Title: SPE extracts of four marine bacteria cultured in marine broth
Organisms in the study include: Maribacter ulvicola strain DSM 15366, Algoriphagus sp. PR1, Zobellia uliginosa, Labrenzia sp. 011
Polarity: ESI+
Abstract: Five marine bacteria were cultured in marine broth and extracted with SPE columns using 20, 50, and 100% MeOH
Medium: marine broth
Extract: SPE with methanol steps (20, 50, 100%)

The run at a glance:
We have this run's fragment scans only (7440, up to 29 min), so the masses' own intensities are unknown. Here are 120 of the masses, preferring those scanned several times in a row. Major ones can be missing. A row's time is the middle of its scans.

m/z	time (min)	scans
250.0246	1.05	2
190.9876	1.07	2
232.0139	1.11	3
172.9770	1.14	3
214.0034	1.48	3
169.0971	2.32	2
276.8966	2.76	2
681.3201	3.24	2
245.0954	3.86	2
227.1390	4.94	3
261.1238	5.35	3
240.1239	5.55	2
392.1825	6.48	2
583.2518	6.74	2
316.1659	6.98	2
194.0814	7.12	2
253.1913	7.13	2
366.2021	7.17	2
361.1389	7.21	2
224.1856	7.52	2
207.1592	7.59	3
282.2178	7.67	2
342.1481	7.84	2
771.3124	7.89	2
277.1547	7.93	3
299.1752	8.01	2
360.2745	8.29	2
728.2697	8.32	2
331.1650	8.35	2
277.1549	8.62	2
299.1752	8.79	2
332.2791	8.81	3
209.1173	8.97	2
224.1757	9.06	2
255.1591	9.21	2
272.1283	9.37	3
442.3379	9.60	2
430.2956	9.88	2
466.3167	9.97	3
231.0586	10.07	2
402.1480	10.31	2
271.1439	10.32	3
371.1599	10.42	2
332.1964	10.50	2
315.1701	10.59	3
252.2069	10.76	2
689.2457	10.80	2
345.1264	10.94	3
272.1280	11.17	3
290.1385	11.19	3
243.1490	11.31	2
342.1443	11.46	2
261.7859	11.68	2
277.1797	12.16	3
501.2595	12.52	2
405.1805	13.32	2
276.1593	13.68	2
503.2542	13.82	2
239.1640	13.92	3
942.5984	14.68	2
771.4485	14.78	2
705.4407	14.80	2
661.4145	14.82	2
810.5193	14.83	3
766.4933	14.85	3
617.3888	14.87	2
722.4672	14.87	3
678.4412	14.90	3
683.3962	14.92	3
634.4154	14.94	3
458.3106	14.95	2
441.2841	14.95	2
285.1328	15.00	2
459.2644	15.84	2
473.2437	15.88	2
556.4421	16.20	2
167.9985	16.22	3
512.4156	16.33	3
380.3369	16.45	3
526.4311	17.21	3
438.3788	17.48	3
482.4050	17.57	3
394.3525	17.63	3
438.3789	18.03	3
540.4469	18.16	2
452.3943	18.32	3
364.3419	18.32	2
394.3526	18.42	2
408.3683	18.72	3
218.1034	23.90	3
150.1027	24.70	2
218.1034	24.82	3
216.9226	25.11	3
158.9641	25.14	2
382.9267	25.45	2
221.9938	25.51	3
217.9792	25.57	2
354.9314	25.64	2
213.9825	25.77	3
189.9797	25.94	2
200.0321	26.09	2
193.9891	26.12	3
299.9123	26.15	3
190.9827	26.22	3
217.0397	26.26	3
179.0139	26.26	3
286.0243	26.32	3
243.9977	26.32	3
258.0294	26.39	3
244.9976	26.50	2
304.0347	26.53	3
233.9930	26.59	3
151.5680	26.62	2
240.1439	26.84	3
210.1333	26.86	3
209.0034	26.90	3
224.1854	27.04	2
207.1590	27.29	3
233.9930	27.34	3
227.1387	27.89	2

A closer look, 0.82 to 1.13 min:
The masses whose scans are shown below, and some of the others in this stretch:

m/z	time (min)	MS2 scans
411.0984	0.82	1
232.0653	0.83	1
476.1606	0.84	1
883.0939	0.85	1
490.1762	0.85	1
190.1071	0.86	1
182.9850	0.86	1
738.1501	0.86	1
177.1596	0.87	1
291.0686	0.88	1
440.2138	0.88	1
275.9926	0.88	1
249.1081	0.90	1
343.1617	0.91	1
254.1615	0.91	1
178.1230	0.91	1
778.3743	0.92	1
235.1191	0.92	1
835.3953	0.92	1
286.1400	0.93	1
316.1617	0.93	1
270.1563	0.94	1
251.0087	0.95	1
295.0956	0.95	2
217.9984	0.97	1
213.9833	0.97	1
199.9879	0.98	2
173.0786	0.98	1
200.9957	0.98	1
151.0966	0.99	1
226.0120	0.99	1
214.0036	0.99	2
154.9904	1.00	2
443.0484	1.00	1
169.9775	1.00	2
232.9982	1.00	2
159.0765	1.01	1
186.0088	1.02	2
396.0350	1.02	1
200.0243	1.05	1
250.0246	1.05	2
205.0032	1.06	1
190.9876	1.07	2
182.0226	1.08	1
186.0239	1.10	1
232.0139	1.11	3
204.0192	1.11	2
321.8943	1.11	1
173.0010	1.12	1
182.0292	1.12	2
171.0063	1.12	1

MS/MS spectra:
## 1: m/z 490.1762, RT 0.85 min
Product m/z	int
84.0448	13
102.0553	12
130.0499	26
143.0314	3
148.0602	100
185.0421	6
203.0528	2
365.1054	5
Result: Reads as magnesium adduct ion (MgC17H30N4O11+).

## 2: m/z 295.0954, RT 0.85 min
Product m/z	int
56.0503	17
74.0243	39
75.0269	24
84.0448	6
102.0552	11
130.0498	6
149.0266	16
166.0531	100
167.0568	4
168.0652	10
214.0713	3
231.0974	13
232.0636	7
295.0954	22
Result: Tentatively gamma-Glutamyl-methionine sulfoxide, C[S+]([O-])CCC(NC(=O)CCC(N)C(=O)O)C(=O)O (C10H18N2O6S, [M+H]+). Class: Carboxylic acids and derivatives.
Chance of each structure for C10H18N2O6S [M+H]+:
- 0.55 gamma-Glutamyl-methionine sulfoxide, C[S+]([O-])CCC(NC(=O)CCC(N)C(=O)O)C(=O)O
- 0.04 C[S+]([O-])CCC(NC(=O)C(N)CCC(=O)O)C(=O)O
- 0.41 none of these
Peak formulas, by exact mass:
- 56.0503 C3H6N+
- 74.0243 C2H4NO2+
- 75.0269 C3H7S+
- 84.0448 C4H6NO+
- 102.0552 C4H8NO2+
- 130.0498 C5H8NO3+
- 149.0266 C5H9O3S+
- 166.0531 C5H12NO3S+
- 168.0652 C8H10NO3+
- 231.0974 C9H15N2O5+ (loss of CH4OS)
- 232.0636 C9H14NO4S+ (loss of CH5NO2)
- 295.0954 C10H19N2O6S+ (precursor)

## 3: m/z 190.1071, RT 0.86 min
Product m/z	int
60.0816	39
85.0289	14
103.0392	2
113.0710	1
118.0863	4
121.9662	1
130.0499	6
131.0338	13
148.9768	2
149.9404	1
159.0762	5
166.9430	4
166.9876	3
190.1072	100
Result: Ion formula C8H16NO4+; adduct and structure open.
Peak formulas, by exact mass:
- 60.0816 C3H10N+
- 85.0289 C4H5O2+
- 118.0863 C5H12NO2+ (loss of C3H4O2)
- 130.0499 C5H8NO3+ (loss of C3H8O)
- 131.0338 C5H7O4+ (loss of C3H9N)
- 190.1072 C8H16NO4+ (precursor)

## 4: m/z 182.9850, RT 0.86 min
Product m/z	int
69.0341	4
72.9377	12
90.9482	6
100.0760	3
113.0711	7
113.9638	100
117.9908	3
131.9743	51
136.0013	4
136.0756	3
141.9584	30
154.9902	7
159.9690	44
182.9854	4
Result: Reads as inorganic or metal-containing ion.

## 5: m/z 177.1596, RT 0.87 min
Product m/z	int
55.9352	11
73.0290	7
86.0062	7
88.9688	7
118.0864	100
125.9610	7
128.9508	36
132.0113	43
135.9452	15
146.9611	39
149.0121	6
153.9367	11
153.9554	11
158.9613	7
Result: Ion C8H21N2O2+, likely [M+H]+ of C8H20N2O2; structure open. Some main peaks are unassigned, so the spectrum may be mixed.

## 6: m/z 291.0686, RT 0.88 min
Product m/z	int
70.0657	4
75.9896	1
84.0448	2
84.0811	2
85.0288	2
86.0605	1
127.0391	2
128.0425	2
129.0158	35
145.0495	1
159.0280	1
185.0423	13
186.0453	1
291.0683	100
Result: Precursor loses C6H10O5 to 129.0158. Fragments with one fitting formula: 127.0391 C6H7O3+, 85.0288 C4H5O2+, 84.0811 C5H10N+, 70.0657 C4H8N+.

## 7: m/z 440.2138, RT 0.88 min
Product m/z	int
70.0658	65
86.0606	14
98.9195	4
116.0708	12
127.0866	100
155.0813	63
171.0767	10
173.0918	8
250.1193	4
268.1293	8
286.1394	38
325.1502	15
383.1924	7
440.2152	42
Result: Tentatively NCC(=O)N1CCCC1C(=O)N1CC(O)CC1C(=O)NCC(=O)N1CCCC1C(=O)O or a related isomer (C19H29N5O7, [M+H]+).
Chance of each structure for C19H29N5O7 [M+H]+:
- 0.41 NCC(=O)N1CCCC1C(=O)N1CC(O)CC1C(=O)NCC(=O)N1CCCC1C(=O)O
- 0.59 none of these
Peak formulas, by exact mass:
- 70.0658 C4H8N+
- 86.0606 C4H8NO+
- 116.0708 C5H10NO2+
- 127.0866 C6H11N2O+
- 155.0813 C7H11N2O2+
- 171.0767 C7H11N2O3+
- 173.0918 C7H13N2O3+
- 268.1293 C12H18N3O4+
- 286.1394 C12H20N3O5+
- 325.1502 C14H21N4O5+
- 383.1924 C17H27N4O6+ (loss of C2H3NO)
- 440.2152 C19H30N5O7+ (precursor)

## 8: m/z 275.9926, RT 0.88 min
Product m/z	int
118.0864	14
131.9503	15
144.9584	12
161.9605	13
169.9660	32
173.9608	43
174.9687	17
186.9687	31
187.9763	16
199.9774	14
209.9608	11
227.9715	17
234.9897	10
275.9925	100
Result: Reads as inorganic or metal-containing ion.

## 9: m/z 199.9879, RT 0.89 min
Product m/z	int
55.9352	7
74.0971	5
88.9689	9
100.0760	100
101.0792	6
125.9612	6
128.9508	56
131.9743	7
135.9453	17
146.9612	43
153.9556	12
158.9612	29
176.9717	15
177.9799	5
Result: Reads as inorganic or metal-containing ion.

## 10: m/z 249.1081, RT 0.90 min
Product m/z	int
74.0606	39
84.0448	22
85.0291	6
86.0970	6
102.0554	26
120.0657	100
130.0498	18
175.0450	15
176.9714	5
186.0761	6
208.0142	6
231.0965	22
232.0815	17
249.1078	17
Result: Likely gamma-glutamylthreonine, CC(O)C(NC(=O)CCC(N)C(=O)O)C(=O)O (C9H16N2O6, [M+H]+). Class: Carboxylic acids and derivatives.
Chance of each structure for C9H16N2O6 [M+H]+:
- 0.75 gamma-glutamylthreonine, CC(O)C(NC(=O)CCC(N)C(=O)O)C(=O)O
- 0.25 none of these
Peak formulas, by exact mass:
- 74.0606 C3H8NO+
- 84.0448 C4H6NO+
- 85.0291 C4H5O2+
- 86.0970 C5H12N+
- 102.0554 C4H8NO2+ (piece *CCC(N)C(=O)O)
- 120.0657 C4H10NO3+ (piece *NC(C(=O)O)C(C)O)
- 130.0498 C5H8NO3+ (piece *C(=O)CCC(N)C(=O)O)
- 186.0761 C8H12NO4+ (loss of CH5NO2)
- 231.0965 C9H15N2O5+ (loss of H2O)
- 232.0815 C9H14NO6+ (loss of NH3)
- 249.1078 C9H17N2O6+ (precursor)

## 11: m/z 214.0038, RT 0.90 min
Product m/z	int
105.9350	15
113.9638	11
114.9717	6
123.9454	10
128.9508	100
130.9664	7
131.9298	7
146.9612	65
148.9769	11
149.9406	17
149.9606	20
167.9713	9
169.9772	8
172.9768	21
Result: Reads as inorganic or metal-containing ion.

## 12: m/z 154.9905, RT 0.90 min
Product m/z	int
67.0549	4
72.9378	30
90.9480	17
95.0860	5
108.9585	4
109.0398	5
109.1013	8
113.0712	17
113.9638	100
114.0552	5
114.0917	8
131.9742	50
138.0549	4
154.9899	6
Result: Reads as inorganic or metal-containing ion.

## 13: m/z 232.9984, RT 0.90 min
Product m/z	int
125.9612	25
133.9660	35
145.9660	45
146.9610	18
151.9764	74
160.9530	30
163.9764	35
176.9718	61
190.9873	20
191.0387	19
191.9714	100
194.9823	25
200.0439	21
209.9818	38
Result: Reads as inorganic or metal-containing ion.

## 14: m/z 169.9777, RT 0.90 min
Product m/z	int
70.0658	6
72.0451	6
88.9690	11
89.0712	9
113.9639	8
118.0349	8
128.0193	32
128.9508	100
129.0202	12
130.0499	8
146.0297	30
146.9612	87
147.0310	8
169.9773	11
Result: Reads as iron adduct ion (FeC4H6N2O2+).

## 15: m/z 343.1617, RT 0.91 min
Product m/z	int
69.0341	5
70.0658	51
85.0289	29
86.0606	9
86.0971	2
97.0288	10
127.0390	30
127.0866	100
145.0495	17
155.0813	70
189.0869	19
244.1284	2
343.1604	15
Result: Ion C14H23N4O6+, likely [M+H]+ of C14H22N4O6; structure open. Class: Carboxylic acids and derivatives.
Chance of each structure for C14H22N4O6 [M+H]+:
- 0.20 NCC(=O)N1CCCC1C(=O)N1CC(O)CC1C(=O)NCC(=O)O (in silico)
- 0.80 none of these
Peak formulas, by exact mass:
- 69.0341 C4H5O+
- 70.0658 C4H8N+
- 85.0289 C4H5O2+
- 86.0606 C4H8NO+
- 97.0288 C5H5O2+
- 127.0390 C6H7O3+
- 127.0866 C6H11N2O+
- 145.0495 C6H9O4+
- 155.0813 C7H11N2O2+
- 189.0869 C7H13N2O4+
- 343.1604 C14H23N4O6+ (precursor)

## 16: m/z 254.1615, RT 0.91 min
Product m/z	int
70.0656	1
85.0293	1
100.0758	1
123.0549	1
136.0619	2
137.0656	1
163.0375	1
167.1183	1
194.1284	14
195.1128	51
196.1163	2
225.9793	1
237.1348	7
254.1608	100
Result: Tentatively Verpacamide A, NC(N)=NCCCC1NC(=O)C2CCCN2C1=O or a related isomer (C11H19N5O2, [M+H]+). Class: Carboxylic acids and derivatives.
Peak formulas, by exact mass:
- 194.1284 C10H16N3O+ (loss of CH4N2O)
- 195.1128 C10H15N2O2+ (loss of CH5N3)
- 237.1348 C11H17N4O2+ (loss of NH3)
- 254.1608 C11H20N5O2+ (precursor)

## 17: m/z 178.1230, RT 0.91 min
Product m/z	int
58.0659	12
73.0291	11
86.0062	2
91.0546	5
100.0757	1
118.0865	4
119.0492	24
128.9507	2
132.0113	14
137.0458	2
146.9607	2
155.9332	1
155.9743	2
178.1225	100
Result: Ion formula C11H16NO+; adduct and structure open.
Chance of each structure for C11H16NO [M]+:
- 0.40 trimethyl(phenacyl)azanium, C[N+](C)(C)CC(=O)c1ccccc1
- 0.14 (2-formylphenyl)methyl-trimethylazanium, C[N+](C)(C)Cc1ccccc1C=O
- 0.10 (3-formylphenyl)methyl-trimethylazanium, C[N+](C)(C)Cc1cccc(C=O)c1
- 0.03 (4-formylphenyl)methyl-trimethylazanium, C[N+](C)(C)Cc1ccc(C=O)cc1
- 0.33 none of these
Peak formulas, by exact mass:
- 58.0659 C3H8N+
- 91.0546 C7H7+ (loss of C4H9NO)
- 100.0757 C5H10NO+ (loss of C6H6)
- 119.0492 C8H7O+ (loss of C3H9N)
- 178.1225 C11H16NO+ (precursor)

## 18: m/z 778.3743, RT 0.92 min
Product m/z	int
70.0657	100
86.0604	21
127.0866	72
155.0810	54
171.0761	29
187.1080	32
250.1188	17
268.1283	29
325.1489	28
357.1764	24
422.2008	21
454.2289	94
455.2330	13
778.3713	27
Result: Fragments with one fitting formula: 171.0761 C7H11N2O3+, 86.0604 C4H8NO+, 70.0657 C4H8N+.

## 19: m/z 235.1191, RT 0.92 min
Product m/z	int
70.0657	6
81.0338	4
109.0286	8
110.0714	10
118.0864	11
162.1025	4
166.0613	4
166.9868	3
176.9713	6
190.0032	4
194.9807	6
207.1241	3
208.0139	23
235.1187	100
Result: Ion formula C11H15N4O2+; adduct and structure open.
Peak formulas, by exact mass:
- 70.0657 C4H8N+
- 81.0338 C5H5O+
- 109.0286 C6H5O2+
- 110.0714 C5H8N3+
- 118.0864 C5H12NO2+
- 162.1025 C9H12N3+ (loss of C2H3NO2)
- 166.0613 C7H8N3O2+ (loss of C4H7N)
- 207.1241 C10H15N4O+ (loss of CO)
- 235.1187 C11H15N4O2+ (precursor)

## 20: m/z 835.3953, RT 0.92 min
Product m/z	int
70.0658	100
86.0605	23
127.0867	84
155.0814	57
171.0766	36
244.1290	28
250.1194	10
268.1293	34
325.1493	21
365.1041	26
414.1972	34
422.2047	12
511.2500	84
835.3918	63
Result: Ion C36H55N10O13+, likely [M+H]+ of C36H54N10O13; structure open.
Chance of each structure for C36H54N10O13 [M+H]+:
- 0.18 CC(NC(=O)C1CCCN1C(=O)CNC(=O)C1CC(O)CN1C(=O)C1CCCN1C(=O)CNC(=O)C1CC(O)CN1C(=O)C1CCCN1C(=O)CN)C(=O)NCC(=O)O (in silico)
- 0.82 none of these
Peak formulas, by exact mass:
- 70.0658 C4H8N+
- 86.0605 C4H8NO+
- 127.0867 C6H11N2O+
- 155.0814 C7H11N2O2+
- 171.0766 C7H11N2O3+
- 244.1290 C10H18N3O4+
- 250.1194 C12H16N3O3+
- 835.3918 C36H55N10O13+ (precursor)

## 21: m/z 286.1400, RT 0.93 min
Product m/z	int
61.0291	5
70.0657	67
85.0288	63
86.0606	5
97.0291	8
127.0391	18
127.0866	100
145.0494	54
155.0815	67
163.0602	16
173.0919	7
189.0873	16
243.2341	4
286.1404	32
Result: Ion C12H20N3O5+, likely [M+H]+ of C12H19N3O5; structure open.
Chance of each structure for C12H19N3O5 [M+H]+:
- 0.44 Glycyl-prolyl-hydroxyproline, NCC(=O)N1CCCC1C(=O)N1CC(O)CC1C(=O)O
- 0.16 Gly-Pro-Hyp, NCC(=O)N1CCCC1C(=O)N1CCC(O)C1C(=O)O
- 0.40 none of these
Peak formulas, by exact mass:
- 61.0291 C2H5O2+
- 70.0657 C4H8N+
- 85.0288 C4H5O2+
- 86.0606 C4H8NO+
- 97.0291 C5H5O2+
- 127.0391 C6H7O3+
- 127.0866 C6H11N2O+
- 145.0494 C6H9O4+
- 155.0815 C7H11N2O2+
- 163.0602 C6H11O5+
- 173.0919 C7H13N2O3+
- 189.0873 C7H13N2O4+ (loss of C5H7NO)
- 286.1404 C12H20N3O5+ (precursor)

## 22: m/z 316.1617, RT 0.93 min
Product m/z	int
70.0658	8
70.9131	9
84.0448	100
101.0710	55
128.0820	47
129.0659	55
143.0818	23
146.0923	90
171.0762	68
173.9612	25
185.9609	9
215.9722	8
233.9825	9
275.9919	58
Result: [M+H]+ of C12H21N5O5; probably N2-Acetyl-glutaminyl-glutamamide, CC(=O)NC(CCC(N)=O)C(=O)NC(CCC(N)=O)C(N)=O or a near isomer.
Peak formulas, by exact mass:
- 70.0658 C4H8N+
- 84.0448 C4H6NO+
- 101.0710 C4H9N2O+
- 128.0820 C5H10N3O+
- 129.0659 C5H9N2O2+
- 143.0818 C6H11N2O2+
- 146.0923 C5H12N3O2+
- 171.0762 C7H11N2O3+

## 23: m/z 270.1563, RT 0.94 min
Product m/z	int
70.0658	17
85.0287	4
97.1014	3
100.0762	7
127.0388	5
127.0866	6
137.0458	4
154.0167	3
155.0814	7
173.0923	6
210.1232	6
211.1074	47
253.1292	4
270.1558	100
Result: Ion formula probably C11H20N5O3+.
Peak formulas, by exact mass:
- 70.0658 C4H8N+
- 85.0287 C4H5O2+
- 97.1014 C7H13+
- 100.0762 C5H10NO+
- 127.0388 C6H7O3+
- 127.0866 C6H11N2O+
- 137.0458 C5H5N4O+
- 155.0814 C7H11N2O2+
- 173.0923 C7H13N2O3+ (loss of C4H7N3)
- 210.1232 C10H16N3O2+ (loss of CH4N2O)
- 211.1074 C10H15N2O3+ (loss of CH5N3)
- 253.1292 C11H17N4O3+ (loss of NH3)
- 270.1558 C11H20N5O3+ (precursor)

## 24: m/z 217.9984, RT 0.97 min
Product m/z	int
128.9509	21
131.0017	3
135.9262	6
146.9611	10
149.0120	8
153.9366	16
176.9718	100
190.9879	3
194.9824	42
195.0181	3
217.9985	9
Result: Reads as inorganic or metal-containing ion.

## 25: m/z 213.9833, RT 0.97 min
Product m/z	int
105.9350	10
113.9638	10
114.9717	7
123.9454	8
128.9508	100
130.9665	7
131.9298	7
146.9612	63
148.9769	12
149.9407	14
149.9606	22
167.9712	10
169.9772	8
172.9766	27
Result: Reads as inorganic or metal-containing ion.

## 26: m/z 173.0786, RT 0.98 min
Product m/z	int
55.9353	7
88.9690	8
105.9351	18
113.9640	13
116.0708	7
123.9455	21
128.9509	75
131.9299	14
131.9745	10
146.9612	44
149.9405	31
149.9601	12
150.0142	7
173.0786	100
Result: Ion formula C6H14NaO4+; adduct and structure open. Another ion of the same compound would help confirm this. Some main peaks are unassigned, so the spectrum may be mixed.

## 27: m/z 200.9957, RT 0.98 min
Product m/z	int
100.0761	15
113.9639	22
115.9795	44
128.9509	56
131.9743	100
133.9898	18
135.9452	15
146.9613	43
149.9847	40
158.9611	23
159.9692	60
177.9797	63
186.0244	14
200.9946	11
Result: Reads as inorganic or metal-containing ion.

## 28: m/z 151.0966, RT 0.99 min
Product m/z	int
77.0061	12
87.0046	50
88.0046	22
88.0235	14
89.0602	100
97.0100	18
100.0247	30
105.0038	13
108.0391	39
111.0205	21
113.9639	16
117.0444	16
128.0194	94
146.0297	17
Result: Likely Triethylene glycol, OCCOCCOCCO (C6H14O4, [M+H]+). Some main peaks are unassigned, so the spectrum may be mixed.

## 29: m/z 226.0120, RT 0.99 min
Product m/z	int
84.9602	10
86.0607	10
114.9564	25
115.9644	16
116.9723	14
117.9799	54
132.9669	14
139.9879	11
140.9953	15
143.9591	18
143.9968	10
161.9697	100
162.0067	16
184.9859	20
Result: Reads as inorganic or metal-containing ion.

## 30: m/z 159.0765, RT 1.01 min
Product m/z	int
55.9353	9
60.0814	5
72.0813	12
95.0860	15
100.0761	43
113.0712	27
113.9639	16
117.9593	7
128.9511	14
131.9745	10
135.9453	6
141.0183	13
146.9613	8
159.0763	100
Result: Ion C6H11N2O3+, likely [M+H]+ of C6H10N2O3; structure open.

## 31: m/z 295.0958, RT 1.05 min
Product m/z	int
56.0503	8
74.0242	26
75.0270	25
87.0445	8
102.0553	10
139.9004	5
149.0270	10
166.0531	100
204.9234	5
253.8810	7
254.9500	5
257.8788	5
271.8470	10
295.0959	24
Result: Tentatively gamma-Glutamyl-methionine sulfoxide, C[S+]([O-])CCC(NC(=O)CCC(N)C(=O)O)C(=O)O (C10H18N2O6S, [M+H]+). Class: Carboxylic acids and derivatives.
Chance of each structure for C10H18N2O6S [M+H]+:
- 0.50 gamma-Glutamyl-methionine sulfoxide, C[S+]([O-])CCC(NC(=O)CCC(N)C(=O)O)C(=O)O
- 0.04 C[S+]([O-])CCC(NC(=O)C(N)CCC(=O)O)C(=O)O
- 0.46 none of these
Peak formulas, by exact mass:
- 56.0503 C3H6N+
- 74.0242 C2H4NO2+
- 75.0270 C3H7S+
- 87.0445 C4H7O2+
- 102.0553 C4H8NO2+
- 149.0270 C5H9O3S+
- 166.0531 C5H12NO3S+
- 295.0959 C10H19N2O6S+ (precursor)

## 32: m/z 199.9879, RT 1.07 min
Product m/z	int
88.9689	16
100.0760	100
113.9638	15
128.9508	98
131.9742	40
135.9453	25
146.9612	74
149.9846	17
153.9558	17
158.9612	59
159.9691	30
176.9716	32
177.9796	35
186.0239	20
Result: Reads as inorganic or metal-containing ion.

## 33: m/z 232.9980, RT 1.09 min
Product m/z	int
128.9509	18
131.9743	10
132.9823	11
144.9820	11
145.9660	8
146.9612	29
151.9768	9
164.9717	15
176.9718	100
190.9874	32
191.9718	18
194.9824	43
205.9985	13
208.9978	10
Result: Reads as inorganic or metal-containing ion.

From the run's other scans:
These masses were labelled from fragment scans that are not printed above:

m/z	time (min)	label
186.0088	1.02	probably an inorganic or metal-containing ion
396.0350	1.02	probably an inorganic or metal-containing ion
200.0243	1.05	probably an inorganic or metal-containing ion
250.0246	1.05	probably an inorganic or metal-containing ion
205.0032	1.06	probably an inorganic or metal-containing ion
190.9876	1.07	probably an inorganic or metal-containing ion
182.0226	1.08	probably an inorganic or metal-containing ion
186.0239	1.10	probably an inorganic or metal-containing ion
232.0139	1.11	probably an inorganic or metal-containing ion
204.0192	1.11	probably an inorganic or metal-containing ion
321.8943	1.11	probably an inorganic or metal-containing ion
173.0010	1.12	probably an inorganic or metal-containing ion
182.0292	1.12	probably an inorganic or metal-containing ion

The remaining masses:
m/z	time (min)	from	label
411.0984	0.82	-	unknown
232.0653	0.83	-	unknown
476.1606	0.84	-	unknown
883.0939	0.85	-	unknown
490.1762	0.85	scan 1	probably a magnesium adduct ion
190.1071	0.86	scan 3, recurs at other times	C8H16NO4+ (perhaps background, or a peak's tail)
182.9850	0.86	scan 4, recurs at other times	probably an inorganic or metal-containing ion (perhaps background, or a peak's tail)
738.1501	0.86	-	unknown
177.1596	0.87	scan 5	probably C8H20N2O2 [M+H]+ (the spectrum may be mixed)
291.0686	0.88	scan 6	unknown
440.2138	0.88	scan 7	tentatively NCC(=O)N1CCCC1C(=O)N1CC(O)CC1C(=O)NCC(=O)N1CCCC1C(=O)O or an isomer, C19H29N5O7 [M+H]+
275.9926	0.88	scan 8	probably an inorganic or metal-containing ion
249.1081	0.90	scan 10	likely gamma-glutamylthreonine, C9H16N2O6 [M+H]+
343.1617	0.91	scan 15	probably C14H22N4O6 [M+H]+
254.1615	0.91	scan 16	tentatively Verpacamide A or an isomer, C11H19N5O2 [M+H]+
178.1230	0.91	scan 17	C11H16NO+
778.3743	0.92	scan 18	unknown
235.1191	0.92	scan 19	C11H15N4O2+
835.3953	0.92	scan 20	probably C36H54N10O13 [M+H]+
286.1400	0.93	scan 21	probably C12H19N3O5 [M+H]+
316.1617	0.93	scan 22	likely N2-Acetyl-glutaminyl-glutamamide or an isomer, C12H21N5O5 [M+H]+
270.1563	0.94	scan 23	tentatively C11H20N5O3+
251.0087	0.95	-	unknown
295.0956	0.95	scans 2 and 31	tentatively gamma-Glutamyl-methionine sulfoxide, C10H18N2O6S [M+H]+
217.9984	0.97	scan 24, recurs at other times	probably an inorganic or metal-containing ion (perhaps background, or a peak's tail)
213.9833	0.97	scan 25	probably an inorganic or metal-containing ion
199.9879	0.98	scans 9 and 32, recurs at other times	probably an inorganic or metal-containing ion (perhaps background, or a peak's tail)
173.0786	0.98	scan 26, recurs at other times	probably C6H14NaO4+ (the spectrum may be mixed) (perhaps background, or a peak's tail)
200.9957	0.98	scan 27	probably an inorganic or metal-containing ion
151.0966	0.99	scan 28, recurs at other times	likely Triethylene glycol, C6H14O4 [M+H]+ (the spectrum may be mixed), usually a lab contaminant (perhaps background, or a peak's tail)
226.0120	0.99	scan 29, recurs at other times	probably an inorganic or metal-containing ion (perhaps background, or a peak's tail)
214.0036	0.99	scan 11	probably an inorganic or metal-containing ion
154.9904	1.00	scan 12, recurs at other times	probably an inorganic or metal-containing ion (perhaps background, or a peak's tail)
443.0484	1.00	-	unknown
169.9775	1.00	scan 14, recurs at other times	probably an iron adduct ion (perhaps background, or a peak's tail)
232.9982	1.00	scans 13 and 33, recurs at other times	probably an inorganic or metal-containing ion (perhaps background, or a peak's tail)
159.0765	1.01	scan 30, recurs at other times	probably C6H10N2O3 [M+H]+ (perhaps background, or a peak's tail)
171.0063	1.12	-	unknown